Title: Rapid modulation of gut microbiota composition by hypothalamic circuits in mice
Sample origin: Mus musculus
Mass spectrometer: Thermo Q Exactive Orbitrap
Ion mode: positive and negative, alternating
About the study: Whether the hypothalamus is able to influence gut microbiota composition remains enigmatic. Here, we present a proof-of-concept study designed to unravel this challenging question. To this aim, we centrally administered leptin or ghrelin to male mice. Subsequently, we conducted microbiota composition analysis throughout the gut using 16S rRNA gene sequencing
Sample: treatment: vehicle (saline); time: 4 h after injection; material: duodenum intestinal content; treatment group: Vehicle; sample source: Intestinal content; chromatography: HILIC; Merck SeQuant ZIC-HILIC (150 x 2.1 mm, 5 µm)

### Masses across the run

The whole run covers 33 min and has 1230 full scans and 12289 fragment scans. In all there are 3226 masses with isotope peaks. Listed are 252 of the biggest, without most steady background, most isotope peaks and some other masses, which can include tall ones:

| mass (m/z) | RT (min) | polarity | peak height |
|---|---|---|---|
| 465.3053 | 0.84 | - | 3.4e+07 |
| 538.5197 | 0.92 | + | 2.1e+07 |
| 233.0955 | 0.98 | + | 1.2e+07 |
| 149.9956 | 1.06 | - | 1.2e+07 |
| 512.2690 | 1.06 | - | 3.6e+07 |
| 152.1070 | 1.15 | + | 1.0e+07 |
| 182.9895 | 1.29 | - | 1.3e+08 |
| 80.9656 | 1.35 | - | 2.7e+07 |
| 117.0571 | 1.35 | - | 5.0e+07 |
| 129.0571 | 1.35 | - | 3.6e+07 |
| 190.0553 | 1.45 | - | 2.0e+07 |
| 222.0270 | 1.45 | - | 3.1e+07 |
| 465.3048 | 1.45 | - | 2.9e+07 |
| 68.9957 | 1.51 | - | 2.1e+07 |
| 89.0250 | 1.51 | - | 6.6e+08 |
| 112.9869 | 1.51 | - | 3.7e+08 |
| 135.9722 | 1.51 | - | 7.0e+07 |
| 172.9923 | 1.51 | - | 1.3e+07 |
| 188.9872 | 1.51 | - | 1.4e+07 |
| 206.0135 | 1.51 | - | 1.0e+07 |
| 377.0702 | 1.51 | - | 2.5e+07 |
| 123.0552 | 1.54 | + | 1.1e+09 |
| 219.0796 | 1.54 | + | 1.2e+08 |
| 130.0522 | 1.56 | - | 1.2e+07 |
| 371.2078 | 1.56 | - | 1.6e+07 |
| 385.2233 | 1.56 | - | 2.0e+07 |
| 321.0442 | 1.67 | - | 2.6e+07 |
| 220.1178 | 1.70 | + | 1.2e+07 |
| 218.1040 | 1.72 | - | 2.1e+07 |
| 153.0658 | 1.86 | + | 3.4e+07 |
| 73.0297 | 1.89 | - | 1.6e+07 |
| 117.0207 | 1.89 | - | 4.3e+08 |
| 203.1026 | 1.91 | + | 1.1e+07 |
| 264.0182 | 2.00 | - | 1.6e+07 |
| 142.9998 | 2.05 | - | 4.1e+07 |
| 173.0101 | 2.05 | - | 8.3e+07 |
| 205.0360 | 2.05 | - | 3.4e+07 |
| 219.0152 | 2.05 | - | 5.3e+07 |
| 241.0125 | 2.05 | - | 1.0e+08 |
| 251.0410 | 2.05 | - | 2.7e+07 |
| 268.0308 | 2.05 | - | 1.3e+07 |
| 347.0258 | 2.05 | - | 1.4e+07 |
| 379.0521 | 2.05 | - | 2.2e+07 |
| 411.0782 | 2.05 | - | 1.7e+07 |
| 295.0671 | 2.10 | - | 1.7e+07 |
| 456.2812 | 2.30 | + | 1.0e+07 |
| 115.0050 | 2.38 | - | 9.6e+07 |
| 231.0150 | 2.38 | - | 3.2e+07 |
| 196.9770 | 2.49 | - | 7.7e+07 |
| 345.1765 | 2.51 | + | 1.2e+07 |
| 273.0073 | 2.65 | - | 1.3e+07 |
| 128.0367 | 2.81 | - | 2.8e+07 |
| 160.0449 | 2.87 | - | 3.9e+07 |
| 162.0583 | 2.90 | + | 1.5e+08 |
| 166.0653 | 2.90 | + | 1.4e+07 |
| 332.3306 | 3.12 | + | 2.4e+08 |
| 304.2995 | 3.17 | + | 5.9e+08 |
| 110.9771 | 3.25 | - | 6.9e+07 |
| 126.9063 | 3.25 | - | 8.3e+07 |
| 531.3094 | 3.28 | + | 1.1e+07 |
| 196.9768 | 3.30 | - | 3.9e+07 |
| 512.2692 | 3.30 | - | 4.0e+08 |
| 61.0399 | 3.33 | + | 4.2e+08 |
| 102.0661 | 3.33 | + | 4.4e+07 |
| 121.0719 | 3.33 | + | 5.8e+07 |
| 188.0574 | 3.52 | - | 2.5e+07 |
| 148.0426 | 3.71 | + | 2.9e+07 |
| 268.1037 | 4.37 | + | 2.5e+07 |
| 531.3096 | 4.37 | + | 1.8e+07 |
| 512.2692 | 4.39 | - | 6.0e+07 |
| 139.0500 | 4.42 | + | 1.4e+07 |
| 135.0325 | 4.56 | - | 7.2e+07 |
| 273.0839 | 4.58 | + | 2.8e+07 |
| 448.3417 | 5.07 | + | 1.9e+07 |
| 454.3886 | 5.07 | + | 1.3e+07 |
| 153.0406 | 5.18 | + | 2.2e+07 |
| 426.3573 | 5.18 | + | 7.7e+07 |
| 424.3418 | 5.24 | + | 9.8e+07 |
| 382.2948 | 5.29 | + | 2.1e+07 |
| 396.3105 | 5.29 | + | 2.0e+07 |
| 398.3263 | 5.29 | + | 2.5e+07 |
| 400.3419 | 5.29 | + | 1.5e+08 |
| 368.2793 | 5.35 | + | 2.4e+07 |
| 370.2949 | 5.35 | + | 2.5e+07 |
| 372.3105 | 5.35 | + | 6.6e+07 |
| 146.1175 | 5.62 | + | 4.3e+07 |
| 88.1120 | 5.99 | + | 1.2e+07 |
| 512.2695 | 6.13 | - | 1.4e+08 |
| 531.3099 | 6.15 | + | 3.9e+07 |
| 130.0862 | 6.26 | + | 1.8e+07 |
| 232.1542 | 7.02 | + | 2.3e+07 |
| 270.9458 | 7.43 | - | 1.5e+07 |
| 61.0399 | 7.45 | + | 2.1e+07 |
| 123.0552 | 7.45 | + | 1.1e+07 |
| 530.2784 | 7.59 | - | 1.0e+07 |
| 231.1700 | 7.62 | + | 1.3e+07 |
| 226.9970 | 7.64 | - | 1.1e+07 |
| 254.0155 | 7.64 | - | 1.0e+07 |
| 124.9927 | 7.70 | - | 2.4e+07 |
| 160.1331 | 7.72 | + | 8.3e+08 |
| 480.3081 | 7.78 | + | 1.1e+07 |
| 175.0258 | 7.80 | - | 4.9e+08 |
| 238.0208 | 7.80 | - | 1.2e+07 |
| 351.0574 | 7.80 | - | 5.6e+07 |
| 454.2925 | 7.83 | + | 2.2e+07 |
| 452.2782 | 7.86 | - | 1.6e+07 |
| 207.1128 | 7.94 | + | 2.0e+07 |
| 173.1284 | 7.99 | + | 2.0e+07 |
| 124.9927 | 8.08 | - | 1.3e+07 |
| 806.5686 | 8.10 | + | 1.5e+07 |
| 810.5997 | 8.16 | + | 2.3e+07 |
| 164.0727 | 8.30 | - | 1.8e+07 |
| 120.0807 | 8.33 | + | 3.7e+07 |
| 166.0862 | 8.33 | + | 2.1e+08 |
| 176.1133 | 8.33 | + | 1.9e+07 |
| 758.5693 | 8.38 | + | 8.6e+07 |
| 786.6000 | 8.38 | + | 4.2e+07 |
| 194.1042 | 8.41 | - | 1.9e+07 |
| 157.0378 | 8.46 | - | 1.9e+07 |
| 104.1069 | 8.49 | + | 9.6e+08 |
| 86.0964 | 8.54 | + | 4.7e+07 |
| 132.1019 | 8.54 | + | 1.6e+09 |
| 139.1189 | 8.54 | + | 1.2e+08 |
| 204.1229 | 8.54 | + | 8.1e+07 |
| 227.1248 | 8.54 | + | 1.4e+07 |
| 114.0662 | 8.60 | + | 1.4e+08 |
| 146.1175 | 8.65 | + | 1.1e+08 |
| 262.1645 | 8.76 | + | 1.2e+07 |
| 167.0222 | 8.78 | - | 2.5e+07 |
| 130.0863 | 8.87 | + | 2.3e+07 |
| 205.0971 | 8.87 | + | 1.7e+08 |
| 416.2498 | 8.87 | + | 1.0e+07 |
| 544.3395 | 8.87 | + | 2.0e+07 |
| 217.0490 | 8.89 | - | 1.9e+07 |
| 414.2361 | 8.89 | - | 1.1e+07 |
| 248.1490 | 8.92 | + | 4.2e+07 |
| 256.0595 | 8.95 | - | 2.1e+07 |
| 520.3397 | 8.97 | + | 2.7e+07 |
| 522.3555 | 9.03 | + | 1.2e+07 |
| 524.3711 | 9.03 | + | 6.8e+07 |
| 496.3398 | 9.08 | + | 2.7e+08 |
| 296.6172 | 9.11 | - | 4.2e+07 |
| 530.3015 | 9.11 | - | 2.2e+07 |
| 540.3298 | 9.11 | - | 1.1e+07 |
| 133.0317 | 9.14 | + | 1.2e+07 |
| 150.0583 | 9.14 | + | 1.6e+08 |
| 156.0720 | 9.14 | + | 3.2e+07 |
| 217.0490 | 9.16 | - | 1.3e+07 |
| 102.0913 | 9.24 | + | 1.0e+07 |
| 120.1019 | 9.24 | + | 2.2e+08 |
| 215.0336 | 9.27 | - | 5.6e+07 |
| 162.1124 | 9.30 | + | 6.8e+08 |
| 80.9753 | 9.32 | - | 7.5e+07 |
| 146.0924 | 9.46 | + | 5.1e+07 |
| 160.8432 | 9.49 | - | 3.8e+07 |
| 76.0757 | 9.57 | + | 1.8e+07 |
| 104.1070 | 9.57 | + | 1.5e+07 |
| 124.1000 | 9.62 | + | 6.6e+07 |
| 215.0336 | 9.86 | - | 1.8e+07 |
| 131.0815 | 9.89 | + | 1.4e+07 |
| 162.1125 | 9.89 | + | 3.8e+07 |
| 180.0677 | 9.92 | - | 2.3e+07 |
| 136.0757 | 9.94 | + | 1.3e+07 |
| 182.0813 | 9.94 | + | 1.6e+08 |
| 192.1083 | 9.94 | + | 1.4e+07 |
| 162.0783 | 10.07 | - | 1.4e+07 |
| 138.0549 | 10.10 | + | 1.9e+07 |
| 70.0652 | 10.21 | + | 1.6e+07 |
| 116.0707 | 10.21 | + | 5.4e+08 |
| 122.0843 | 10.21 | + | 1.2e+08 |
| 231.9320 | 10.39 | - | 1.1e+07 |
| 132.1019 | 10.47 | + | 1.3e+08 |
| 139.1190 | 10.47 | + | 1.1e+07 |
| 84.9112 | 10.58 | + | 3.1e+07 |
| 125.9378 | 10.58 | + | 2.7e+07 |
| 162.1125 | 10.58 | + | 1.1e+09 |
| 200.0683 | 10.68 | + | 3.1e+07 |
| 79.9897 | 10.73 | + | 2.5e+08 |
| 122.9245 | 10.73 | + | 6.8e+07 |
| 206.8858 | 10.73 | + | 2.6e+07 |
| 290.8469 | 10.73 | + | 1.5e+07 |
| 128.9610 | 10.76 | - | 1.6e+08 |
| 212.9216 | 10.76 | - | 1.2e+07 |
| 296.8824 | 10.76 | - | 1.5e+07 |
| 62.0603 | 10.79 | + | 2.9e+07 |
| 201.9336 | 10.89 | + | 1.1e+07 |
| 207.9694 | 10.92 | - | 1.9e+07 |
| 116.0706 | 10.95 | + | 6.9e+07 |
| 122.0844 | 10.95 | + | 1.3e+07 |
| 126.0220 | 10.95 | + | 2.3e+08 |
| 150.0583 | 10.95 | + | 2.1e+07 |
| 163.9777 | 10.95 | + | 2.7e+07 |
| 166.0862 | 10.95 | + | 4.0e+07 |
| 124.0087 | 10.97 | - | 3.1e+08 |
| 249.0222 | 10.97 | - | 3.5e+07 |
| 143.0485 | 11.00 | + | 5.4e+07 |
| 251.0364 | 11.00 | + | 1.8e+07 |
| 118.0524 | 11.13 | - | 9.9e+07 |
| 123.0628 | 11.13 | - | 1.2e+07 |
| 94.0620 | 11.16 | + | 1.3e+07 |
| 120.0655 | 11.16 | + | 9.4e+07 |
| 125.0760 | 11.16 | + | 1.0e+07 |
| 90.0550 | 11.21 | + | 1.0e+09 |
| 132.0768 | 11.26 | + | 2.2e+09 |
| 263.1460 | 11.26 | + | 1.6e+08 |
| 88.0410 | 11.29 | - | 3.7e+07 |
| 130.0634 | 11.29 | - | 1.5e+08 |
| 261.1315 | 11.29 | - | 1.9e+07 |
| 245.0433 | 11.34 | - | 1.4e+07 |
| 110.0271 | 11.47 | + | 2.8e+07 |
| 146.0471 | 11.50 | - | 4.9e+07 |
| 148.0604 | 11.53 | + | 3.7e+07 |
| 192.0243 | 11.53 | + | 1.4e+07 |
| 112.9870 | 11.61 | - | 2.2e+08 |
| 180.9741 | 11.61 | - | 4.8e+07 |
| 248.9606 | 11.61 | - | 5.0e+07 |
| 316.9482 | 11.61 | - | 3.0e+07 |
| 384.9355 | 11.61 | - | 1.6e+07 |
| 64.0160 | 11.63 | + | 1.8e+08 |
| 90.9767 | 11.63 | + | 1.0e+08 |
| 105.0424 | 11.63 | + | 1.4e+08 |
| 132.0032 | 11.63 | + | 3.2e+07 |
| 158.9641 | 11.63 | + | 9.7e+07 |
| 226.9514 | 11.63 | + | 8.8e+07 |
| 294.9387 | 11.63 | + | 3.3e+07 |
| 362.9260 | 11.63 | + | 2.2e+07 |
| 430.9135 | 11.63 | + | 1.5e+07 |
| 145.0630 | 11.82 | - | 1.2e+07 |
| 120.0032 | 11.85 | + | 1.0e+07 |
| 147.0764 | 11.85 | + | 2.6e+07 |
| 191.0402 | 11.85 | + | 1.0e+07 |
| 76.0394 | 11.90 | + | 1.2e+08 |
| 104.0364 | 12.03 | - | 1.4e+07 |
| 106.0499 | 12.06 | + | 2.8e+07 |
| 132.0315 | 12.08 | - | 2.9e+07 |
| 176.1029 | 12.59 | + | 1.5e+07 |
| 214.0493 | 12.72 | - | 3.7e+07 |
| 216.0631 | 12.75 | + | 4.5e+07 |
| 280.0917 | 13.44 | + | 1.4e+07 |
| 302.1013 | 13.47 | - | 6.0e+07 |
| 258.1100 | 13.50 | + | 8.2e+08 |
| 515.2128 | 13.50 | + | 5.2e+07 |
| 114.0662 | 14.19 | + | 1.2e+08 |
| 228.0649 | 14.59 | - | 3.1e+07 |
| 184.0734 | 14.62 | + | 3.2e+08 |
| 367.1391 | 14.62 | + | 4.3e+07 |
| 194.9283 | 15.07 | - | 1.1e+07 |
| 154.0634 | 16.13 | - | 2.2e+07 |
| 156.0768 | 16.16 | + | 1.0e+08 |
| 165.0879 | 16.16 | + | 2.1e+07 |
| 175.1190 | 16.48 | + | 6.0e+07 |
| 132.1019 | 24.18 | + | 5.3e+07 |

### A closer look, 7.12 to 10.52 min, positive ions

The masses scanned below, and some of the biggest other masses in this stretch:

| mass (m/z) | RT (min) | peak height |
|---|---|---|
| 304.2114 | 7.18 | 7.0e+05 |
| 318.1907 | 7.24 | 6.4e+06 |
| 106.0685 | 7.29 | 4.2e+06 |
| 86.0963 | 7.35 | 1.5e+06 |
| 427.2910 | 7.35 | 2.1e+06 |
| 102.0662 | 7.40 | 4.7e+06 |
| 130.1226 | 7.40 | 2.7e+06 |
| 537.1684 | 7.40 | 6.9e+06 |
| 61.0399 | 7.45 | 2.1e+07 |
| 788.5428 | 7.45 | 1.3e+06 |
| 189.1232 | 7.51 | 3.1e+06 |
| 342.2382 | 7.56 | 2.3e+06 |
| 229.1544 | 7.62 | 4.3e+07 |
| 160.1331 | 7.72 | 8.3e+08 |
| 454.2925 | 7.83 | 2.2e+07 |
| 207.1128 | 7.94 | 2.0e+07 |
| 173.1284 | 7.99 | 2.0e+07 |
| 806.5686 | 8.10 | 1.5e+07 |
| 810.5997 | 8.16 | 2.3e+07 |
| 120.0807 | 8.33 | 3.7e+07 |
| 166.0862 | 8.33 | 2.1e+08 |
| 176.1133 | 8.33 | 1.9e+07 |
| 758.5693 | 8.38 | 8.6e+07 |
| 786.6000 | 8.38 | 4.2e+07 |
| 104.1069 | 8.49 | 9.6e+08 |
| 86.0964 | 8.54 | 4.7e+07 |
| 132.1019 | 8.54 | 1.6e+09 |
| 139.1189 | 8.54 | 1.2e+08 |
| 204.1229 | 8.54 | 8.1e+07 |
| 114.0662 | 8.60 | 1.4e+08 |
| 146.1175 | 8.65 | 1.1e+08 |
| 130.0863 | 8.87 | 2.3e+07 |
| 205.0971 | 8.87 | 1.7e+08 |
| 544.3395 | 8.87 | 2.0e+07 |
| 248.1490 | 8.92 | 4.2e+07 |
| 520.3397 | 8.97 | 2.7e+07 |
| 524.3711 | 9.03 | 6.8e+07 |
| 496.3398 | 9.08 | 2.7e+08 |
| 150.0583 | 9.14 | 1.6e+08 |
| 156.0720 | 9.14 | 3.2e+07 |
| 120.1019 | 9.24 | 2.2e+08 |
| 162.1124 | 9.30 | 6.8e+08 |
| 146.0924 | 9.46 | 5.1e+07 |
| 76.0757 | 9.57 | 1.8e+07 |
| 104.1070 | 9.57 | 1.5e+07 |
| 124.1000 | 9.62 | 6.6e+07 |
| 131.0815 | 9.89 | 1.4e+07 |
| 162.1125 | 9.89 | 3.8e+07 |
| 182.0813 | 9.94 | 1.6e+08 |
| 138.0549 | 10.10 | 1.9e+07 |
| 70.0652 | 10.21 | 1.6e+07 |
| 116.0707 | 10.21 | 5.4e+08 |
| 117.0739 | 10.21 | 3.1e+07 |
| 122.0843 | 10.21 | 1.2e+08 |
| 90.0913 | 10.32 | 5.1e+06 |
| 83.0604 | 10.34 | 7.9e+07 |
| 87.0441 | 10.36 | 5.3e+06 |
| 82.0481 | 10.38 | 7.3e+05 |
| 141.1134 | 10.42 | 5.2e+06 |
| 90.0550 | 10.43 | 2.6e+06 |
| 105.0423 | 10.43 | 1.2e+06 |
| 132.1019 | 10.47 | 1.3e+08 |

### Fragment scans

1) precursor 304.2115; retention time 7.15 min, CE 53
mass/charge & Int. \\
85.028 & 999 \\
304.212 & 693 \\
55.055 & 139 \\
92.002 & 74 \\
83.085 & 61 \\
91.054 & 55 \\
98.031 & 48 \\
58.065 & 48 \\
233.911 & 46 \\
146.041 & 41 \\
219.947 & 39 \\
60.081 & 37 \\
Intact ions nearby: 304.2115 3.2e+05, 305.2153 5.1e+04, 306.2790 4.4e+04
CAR 8:0;O, C15H29NO5, [M+H]+; acylcarnitine by its class-specific fragments.
Peak formulas, by exact mass:
m/z 304.212 C15H30NO5+ precursor
m/z 91.054 C7H7+
m/z 85.028 C4H5O2+
m/z 83.085 C6H11+
m/z 58.065 C3H8N+
m/z 55.055 C4H7+

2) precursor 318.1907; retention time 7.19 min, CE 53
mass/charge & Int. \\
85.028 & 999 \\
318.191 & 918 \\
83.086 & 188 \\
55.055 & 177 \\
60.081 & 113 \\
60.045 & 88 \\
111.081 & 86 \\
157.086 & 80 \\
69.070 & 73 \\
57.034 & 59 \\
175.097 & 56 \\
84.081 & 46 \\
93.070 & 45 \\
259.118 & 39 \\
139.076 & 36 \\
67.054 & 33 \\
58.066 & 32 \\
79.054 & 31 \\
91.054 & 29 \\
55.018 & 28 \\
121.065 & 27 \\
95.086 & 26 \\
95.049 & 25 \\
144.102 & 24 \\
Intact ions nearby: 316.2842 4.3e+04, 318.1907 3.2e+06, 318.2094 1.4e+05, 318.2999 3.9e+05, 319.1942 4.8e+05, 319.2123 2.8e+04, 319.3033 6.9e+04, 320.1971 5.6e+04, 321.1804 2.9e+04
acylcarnitine; CAR 8:1;O2; C15H27NO6; [M+H]+.
Peak formulas, by exact mass:
m/z 318.191 C15H28NO6+ precursor
m/z 175.097 C8H15O4+ loss of C7H13NO2
m/z 157.086 C8H13O3+ loss of C7H15NO3
m/z 111.081 C7H11O+
m/z 93.070 C7H9+
m/z 85.028 C4H5O2+
m/z 84.081 C5H10N+
m/z 83.086 C6H11+
m/z 69.070 C5H9+
m/z 60.081 C3H10N+
m/z 60.045 C2H6NO+
m/z 57.034 C3H5O+
m/z 55.055 C4H7+

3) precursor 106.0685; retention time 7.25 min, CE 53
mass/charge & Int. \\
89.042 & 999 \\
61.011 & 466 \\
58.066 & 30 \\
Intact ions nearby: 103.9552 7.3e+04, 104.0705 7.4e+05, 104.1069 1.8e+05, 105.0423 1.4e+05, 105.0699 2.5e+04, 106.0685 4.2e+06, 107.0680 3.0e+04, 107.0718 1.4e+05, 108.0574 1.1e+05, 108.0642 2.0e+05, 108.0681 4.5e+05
Ion formula C4H12NS+; adduct and structure open. Confidence 1.00. Likely class: Thioethers.
Peak formulas, by exact mass:
m/z 89.042 C4H9S+ loss of NH3
m/z 61.011 C2H5S+ loss of C2H7N

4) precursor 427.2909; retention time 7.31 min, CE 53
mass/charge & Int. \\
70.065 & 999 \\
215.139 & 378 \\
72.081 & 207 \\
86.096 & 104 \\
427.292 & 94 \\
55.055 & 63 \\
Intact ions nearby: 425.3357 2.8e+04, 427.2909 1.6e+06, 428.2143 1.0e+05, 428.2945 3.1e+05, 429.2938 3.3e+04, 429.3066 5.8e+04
C21H39N4O5+; most likely C21H38N4O5 as [M+H]+. No structure assigned. Confidence 0.98. Likely class: Polypeptides.
Structure candidates for C21H38N4O5 [M+H]+, most likely first:
CC(C)CC(NC(=O)C(N)C(C)C)C(=O)N1CCCC1C(=O)NC(C(=O)O)C(C)C (0.15)
CCC(C)C(NC(=O)C(N)C(C)C)C(=O)N1CCCC1C(=O)NC(C(=O)O)C(C)C (in silico) (0.07)
something else (0.78)
Peak formulas, by exact mass:
m/z 427.292 C21H39N4O5+ precursor
m/z 215.139 C10H19N2O3+
m/z 86.096 C5H12N+
m/z 72.081 C4H10N+
m/z 70.065 C4H8N+
m/z 55.055 C4H7+

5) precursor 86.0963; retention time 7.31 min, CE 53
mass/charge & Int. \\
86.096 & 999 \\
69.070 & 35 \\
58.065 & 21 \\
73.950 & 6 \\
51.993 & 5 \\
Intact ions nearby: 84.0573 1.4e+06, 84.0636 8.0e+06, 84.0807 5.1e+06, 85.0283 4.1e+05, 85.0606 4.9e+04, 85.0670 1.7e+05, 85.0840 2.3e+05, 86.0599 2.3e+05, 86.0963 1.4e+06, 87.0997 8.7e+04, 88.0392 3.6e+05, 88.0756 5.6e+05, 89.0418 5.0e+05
Ion formula C5H12N+; adduct and structure open. May be an in-source fragment. Confidence 0.99.
Peak formulas, by exact mass:
m/z 86.096 C5H12N+ precursor
m/z 69.070 C5H9+ loss of NH3
m/z 58.065 C3H8N+ loss of C2H4

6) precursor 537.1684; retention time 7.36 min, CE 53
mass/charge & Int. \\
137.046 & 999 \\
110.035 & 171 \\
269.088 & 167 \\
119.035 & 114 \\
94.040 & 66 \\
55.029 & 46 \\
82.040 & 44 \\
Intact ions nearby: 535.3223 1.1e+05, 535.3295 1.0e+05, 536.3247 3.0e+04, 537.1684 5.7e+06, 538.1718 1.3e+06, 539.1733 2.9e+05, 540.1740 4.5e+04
Ion formula C20H25N8O10+; adduct and structure open. Confidence 1.00. Likely class: Purine nucleosides.
Peak formulas, by exact mass:
m/z 269.088 C10H13N4O5+
m/z 137.046 C5H5N4O+
m/z 119.035 C5H3N4+
m/z 110.035 C4H4N3O+
m/z 94.040 C4H4N3+
m/z 82.040 C3H4N3+
m/z 55.029 C2H3N2+

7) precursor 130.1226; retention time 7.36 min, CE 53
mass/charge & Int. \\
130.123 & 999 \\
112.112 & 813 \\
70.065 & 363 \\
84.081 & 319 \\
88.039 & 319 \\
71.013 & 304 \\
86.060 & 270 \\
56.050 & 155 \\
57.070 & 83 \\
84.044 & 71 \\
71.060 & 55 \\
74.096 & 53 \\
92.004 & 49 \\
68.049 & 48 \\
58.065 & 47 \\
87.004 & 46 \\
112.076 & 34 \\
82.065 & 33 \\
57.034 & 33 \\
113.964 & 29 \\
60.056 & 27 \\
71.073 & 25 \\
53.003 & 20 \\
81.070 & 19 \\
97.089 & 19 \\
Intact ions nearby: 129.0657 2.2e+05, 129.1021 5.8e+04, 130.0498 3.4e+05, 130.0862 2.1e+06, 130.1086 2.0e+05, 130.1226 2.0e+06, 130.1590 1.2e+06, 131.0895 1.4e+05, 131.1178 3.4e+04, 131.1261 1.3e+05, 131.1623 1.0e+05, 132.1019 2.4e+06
C7H16NO+; most likely C7H15NO as [M+H]+. No structure assigned. Confidence 0.98.
Peak formulas, by exact mass:
m/z 130.123 C7H16NO+ precursor
m/z 112.112 C7H14N+ loss of H2O
m/z 86.060 C4H8NO+ loss of C3H8
m/z 84.081 C5H10N+ loss of C2H6O
m/z 82.065 C5H8N+
m/z 74.096 C4H12N+ loss of C3H4O
m/z 70.065 C4H8N+ loss of C3H8O
m/z 68.049 C4H6N+
m/z 58.065 C3H8N+ loss of C4H8O
m/z 57.070 C4H9+ loss of C3H7NO
m/z 57.034 C3H5O+ loss of C4H11N
m/z 56.050 C3H6N+ loss of C4H10O

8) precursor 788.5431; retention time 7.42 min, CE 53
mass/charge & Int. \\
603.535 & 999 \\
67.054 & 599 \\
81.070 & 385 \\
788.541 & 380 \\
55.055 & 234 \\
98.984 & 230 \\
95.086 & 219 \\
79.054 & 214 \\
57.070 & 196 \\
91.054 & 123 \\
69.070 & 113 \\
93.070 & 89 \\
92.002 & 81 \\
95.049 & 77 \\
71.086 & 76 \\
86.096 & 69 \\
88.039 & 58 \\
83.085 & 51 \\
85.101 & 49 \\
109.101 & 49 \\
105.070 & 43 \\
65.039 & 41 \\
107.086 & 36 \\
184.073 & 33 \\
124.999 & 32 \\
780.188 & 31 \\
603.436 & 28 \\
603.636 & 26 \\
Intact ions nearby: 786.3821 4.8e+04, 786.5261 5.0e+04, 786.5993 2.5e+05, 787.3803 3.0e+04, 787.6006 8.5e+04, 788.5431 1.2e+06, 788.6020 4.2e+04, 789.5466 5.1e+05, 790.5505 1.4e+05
Lipid: PS 36:2 (C42H78NO10P, [M+H]+).
Peak formulas, by exact mass:
m/z 788.541 C42H79NO10P+ precursor
m/z 603.535 C39H71O4+ loss of C3H8NO6P
m/z 109.101 C8H13+
m/z 105.070 C8H9+
m/z 98.984 H4O4P+
m/z 95.086 C7H11+
m/z 95.049 C6H7O+
m/z 93.070 C7H9+
m/z 91.054 C7H7+
m/z 88.039 C3H6NO2+
m/z 85.101 C6H13+
m/z 83.085 C6H11+
m/z 81.070 C6H9+
m/z 79.054 C6H7+
m/z 71.086 C5H11+
m/z 69.070 C5H9+
m/z 67.054 C5H7+
m/z 65.039 C5H5+
m/z 57.070 C4H9+
m/z 55.055 C4H7+

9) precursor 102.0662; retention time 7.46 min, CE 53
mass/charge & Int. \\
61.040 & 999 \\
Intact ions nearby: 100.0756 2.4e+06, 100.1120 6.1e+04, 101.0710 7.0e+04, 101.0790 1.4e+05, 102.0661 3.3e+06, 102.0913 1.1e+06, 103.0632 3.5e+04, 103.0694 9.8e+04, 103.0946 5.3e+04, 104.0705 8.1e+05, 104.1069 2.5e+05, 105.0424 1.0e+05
Ion formula C3H8N3O+; adduct and structure open. Confidence 1.00.

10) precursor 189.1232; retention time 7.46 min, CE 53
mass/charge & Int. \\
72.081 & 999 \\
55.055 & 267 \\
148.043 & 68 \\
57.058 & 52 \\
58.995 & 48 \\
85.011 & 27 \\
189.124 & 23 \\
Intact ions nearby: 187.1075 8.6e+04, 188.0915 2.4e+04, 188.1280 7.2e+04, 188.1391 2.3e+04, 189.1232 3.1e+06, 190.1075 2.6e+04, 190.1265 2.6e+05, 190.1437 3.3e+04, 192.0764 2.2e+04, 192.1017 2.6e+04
C8H17N2O3+; most likely C8H16N2O3 as [M+H]+. No structure assigned. Confidence 0.99.
Structure candidates for C8H16N2O3 [M+H]+, most likely first:
Val-L-Ala, CC(NC(=O)C(N)C(C)C)C(=O)O (0.37)
something else (0.63)
Peak formulas, by exact mass:
m/z 189.124 C8H17N2O3+ precursor
m/z 72.081 C4H10N+ loss of C4H7NO3
m/z 55.055 C4H7+ loss of C4H10N2O3

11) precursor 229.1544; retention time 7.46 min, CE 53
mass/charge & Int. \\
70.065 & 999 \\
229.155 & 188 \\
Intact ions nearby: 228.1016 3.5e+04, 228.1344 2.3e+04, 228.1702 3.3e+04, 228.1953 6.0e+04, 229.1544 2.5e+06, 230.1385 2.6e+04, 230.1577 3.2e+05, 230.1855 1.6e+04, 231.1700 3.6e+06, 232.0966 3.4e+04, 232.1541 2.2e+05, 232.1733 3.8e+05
Ion formula C11H21N2O3+; adduct and structure open. Confidence 0.93.
Peak formulas, by exact mass:
m/z 229.155 C11H21N2O3+ precursor
m/z 70.065 C4H8N+ loss of C7H13NO3

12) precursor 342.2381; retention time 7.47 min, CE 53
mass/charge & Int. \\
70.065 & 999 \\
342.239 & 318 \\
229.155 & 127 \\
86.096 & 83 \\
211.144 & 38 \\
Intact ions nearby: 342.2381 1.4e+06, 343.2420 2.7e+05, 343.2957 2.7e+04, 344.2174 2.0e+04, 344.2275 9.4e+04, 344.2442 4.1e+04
Neutral formula C17H31N3O4 ([M+H]+); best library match diprotin A, SMILES CCC(C)C(N)C(=O)N1CCCC1C(=O)NC(C(=O)O)C(C)CC. Stereochemistry is not determined. (Organic acids and derivatives / Carboxylic acids and derivatives).
Peak formulas, by exact mass:
m/z 342.239 C17H32N3O4+ precursor
m/z 229.155 C11H21N2O3+ loss of C6H11NO
m/z 211.144 C11H19N2O2+ loss of C6H13NO2
m/z 86.096 C5H12N+
m/z 70.065 C4H8N+

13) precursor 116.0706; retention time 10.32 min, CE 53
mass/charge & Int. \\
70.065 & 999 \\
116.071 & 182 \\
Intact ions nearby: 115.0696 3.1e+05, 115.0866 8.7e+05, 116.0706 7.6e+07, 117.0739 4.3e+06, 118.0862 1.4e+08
Likely Proline, O=C(O)C1CCCN1 (C5H9NO2, [M+H]+). Confidence 0.76. Likely class: Carboxylic acids and derivatives. This scan alone may not settle the call.
Structure candidates for C5H9NO2 [M+H]+, most likely first:
Proline, O=C(O)C1CCCN1 (0.76)
something else (0.24)
Peak formulas, by exact mass:
m/z 116.071 C5H10NO2+ precursor
m/z 70.065 C4H8N+ pyrrolinium (proline/pyrrolidine immonium)

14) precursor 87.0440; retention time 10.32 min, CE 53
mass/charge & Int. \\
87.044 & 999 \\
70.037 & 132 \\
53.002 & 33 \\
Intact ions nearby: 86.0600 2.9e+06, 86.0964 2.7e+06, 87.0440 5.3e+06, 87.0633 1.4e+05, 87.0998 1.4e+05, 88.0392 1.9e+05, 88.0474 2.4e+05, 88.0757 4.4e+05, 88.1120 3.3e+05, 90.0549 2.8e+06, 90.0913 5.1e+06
Tentative composition C4H7O2+.

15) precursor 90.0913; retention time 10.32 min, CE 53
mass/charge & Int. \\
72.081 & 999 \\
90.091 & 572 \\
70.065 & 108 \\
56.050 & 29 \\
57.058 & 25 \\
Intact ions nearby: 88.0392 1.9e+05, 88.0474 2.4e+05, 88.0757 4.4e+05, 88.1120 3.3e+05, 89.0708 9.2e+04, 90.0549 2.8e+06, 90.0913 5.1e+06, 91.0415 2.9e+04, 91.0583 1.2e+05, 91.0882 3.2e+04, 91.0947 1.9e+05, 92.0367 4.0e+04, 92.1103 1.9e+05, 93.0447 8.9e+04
Likely Dimethylethanolamine, CN(C)CCO (C4H11NO, [M+H]+). Confidence 0.77. Likely class: Organonitrogen compounds.
Structure candidates for C4H11NO [M+H]+, most likely first:
Dimethylethanolamine, CN(C)CCO (0.77)
something else (0.23)
Peak formulas, by exact mass:
m/z 90.091 C4H12NO+ precursor
m/z 72.081 C4H10N+ loss of H2O

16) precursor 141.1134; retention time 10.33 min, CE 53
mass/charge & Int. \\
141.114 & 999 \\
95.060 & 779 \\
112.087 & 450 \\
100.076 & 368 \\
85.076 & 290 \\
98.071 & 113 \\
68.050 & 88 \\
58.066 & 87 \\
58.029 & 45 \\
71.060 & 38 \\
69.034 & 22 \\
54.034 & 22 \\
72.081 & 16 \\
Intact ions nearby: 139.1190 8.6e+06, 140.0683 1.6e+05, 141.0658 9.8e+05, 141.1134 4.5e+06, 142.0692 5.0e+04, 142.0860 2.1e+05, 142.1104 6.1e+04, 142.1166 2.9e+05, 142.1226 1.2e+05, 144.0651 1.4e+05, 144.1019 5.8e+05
Likely Methenamine, C1N2CN3CN1CN(C2)C3 (C6H12N4, [M+H]+). Confidence 0.83. Likely class: Diazinanes.
Structure candidates for C6H12N4 [M+H]+, most likely first:
Methenamine, C1N2CN3CN1CN(C2)C3 (0.83)
something else (0.17)
Peak formulas, by exact mass:
m/z 141.114 C6H13N4+ precursor
m/z 112.087 C5H10N3+ loss of CH3N
m/z 98.071 C4H8N3+ loss of C2H5N
m/z 95.060 C5H7N2+ loss of CH6N2
m/z 85.076 C4H9N2+ loss of C2H4N2
m/z 71.060 C3H7N2+ loss of C3H6N2
m/z 68.050 C4H6N+ loss of C2H7N3
m/z 58.066 C3H8N+ loss of C3H5N3

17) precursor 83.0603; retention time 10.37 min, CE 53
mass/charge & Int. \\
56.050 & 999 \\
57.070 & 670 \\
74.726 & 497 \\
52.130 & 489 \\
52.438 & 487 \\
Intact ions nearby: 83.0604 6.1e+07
Ion formula C4H7N2+; adduct and structure open. This scan alone may not settle the call. Much of the strong signal is not assigned to this ion.

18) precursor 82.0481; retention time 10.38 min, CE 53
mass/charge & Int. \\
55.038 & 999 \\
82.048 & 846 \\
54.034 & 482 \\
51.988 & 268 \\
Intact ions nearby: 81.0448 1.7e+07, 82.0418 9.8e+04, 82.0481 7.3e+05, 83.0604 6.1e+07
Ion formula C4H5N2+; adduct and structure open. The selected precursor is its M+1 isotope peak.

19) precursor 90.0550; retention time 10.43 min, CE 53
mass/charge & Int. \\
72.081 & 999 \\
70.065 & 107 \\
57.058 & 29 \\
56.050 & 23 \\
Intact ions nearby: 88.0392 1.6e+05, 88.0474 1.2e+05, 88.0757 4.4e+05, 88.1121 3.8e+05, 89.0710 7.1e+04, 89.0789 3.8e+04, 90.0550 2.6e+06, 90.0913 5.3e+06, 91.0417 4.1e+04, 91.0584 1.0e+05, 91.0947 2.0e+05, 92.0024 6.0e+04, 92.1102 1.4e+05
Ion formula C3H8NO2+; adduct and structure open. Much of the strong signal is not assigned to this ion. The spectrum may be mixed.

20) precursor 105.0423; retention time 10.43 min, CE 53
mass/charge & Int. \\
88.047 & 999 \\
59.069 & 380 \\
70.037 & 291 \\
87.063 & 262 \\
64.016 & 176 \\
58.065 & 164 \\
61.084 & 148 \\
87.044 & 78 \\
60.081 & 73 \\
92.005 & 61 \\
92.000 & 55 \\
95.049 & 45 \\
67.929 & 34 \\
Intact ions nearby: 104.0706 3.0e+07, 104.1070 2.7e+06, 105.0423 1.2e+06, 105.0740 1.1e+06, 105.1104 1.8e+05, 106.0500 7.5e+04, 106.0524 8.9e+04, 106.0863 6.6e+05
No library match. No confident formula. The spectrum may be mixed.

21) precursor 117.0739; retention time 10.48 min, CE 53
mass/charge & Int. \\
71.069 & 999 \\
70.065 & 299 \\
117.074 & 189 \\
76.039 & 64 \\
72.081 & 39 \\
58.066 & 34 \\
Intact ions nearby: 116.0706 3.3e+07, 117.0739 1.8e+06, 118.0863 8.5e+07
Ion formula C5H10NO2+; adduct and structure open. The selected precursor is its M+1 isotope peak.

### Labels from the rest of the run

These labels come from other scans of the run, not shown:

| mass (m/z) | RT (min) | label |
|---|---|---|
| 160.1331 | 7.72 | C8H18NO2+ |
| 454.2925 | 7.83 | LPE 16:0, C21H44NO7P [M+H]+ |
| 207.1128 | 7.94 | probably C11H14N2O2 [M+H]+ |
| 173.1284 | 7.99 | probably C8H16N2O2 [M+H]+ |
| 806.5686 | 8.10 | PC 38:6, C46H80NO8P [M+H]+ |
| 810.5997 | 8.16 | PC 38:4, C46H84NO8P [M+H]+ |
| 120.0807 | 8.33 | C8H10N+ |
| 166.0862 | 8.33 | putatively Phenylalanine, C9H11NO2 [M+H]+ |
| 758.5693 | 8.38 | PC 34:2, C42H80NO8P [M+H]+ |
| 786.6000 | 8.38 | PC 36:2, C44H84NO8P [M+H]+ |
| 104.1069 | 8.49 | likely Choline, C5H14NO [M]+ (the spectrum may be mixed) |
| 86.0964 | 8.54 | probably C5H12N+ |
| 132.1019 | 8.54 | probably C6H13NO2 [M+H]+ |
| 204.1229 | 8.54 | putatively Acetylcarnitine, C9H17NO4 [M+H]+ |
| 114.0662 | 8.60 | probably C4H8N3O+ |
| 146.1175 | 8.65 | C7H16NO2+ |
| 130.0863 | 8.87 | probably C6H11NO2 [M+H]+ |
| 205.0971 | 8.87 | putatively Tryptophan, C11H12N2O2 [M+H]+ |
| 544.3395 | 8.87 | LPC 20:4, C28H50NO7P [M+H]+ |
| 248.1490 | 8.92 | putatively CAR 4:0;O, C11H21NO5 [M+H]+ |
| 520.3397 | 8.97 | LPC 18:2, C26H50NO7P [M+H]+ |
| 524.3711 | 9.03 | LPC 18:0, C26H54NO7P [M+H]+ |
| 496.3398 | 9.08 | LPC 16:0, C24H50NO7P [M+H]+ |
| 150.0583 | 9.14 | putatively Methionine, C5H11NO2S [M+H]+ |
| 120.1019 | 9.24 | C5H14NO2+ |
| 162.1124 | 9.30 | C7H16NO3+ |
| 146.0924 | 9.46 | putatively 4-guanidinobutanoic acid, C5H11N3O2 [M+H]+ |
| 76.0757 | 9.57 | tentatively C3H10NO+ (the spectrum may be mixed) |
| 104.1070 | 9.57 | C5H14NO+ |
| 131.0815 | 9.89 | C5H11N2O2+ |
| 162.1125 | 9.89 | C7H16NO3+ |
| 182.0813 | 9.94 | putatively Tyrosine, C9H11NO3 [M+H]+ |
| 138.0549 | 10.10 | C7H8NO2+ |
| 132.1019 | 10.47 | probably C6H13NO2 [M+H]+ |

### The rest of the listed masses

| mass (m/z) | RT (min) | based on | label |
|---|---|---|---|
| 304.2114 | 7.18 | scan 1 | CAR 8:0;O, C15H29NO5 [M+H]+ |
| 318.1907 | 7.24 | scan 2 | CAR 8:1;O2, C15H27NO6 [M+H]+ |
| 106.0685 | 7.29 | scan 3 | C4H12NS+ |
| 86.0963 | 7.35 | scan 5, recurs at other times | C5H12N+ (perhaps background, or a peak's tail) |
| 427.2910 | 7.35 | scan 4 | probably C21H38N4O5 [M+H]+ |
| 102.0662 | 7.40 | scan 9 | C3H8N3O+ |
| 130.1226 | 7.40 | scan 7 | probably C7H15NO [M+H]+ |
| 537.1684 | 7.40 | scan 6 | C20H25N8O10+ |
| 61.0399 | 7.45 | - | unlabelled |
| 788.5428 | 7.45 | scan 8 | PS 36:2, C42H78NO10P [M+H]+ |
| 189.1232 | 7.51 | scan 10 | probably C8H16N2O3 [M+H]+ |
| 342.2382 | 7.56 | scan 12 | putatively diprotin A or an isomer, C17H31N3O4 [M+H]+ |
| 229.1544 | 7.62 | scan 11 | C11H21N2O3+ |
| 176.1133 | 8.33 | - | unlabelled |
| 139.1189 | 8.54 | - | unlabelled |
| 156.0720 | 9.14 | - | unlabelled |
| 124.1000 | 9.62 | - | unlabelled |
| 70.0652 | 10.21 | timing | probably an in-source fragment of the molecule that gives 116.0707 (likely Proline) |
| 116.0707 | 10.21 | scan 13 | likely Proline, C5H9NO2 [M+H]+ |
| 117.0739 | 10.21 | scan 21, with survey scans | probably an isotope peak of 116.0707 |
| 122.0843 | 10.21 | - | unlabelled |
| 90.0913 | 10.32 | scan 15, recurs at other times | likely Dimethylethanolamine, C4H11NO [M+H]+ (perhaps background, or a peak's tail) |
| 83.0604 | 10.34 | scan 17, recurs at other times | probably C4H7N2+ (the spectrum may be mixed) (perhaps background, or a peak's tail) |
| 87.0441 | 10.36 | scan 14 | tentatively C4H7O2+ |
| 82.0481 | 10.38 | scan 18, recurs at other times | perhaps an isotope peak of C4H5N2+ (perhaps background, or a peak's tail) |
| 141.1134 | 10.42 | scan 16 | likely Methenamine, C6H12N4 [M+H]+, usually a lab contaminant |
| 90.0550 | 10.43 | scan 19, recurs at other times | probably C3H8NO2+ (the spectrum may be mixed) (perhaps background, or a peak's tail) |
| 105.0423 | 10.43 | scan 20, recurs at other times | unlabelled (perhaps background, or a peak's tail) |

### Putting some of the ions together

- At 10.21 min, 2 masses probably come from one molecule, likely Proline (C5H9NO2): 116.0707 [M+H]+ and 70.0652 fragment.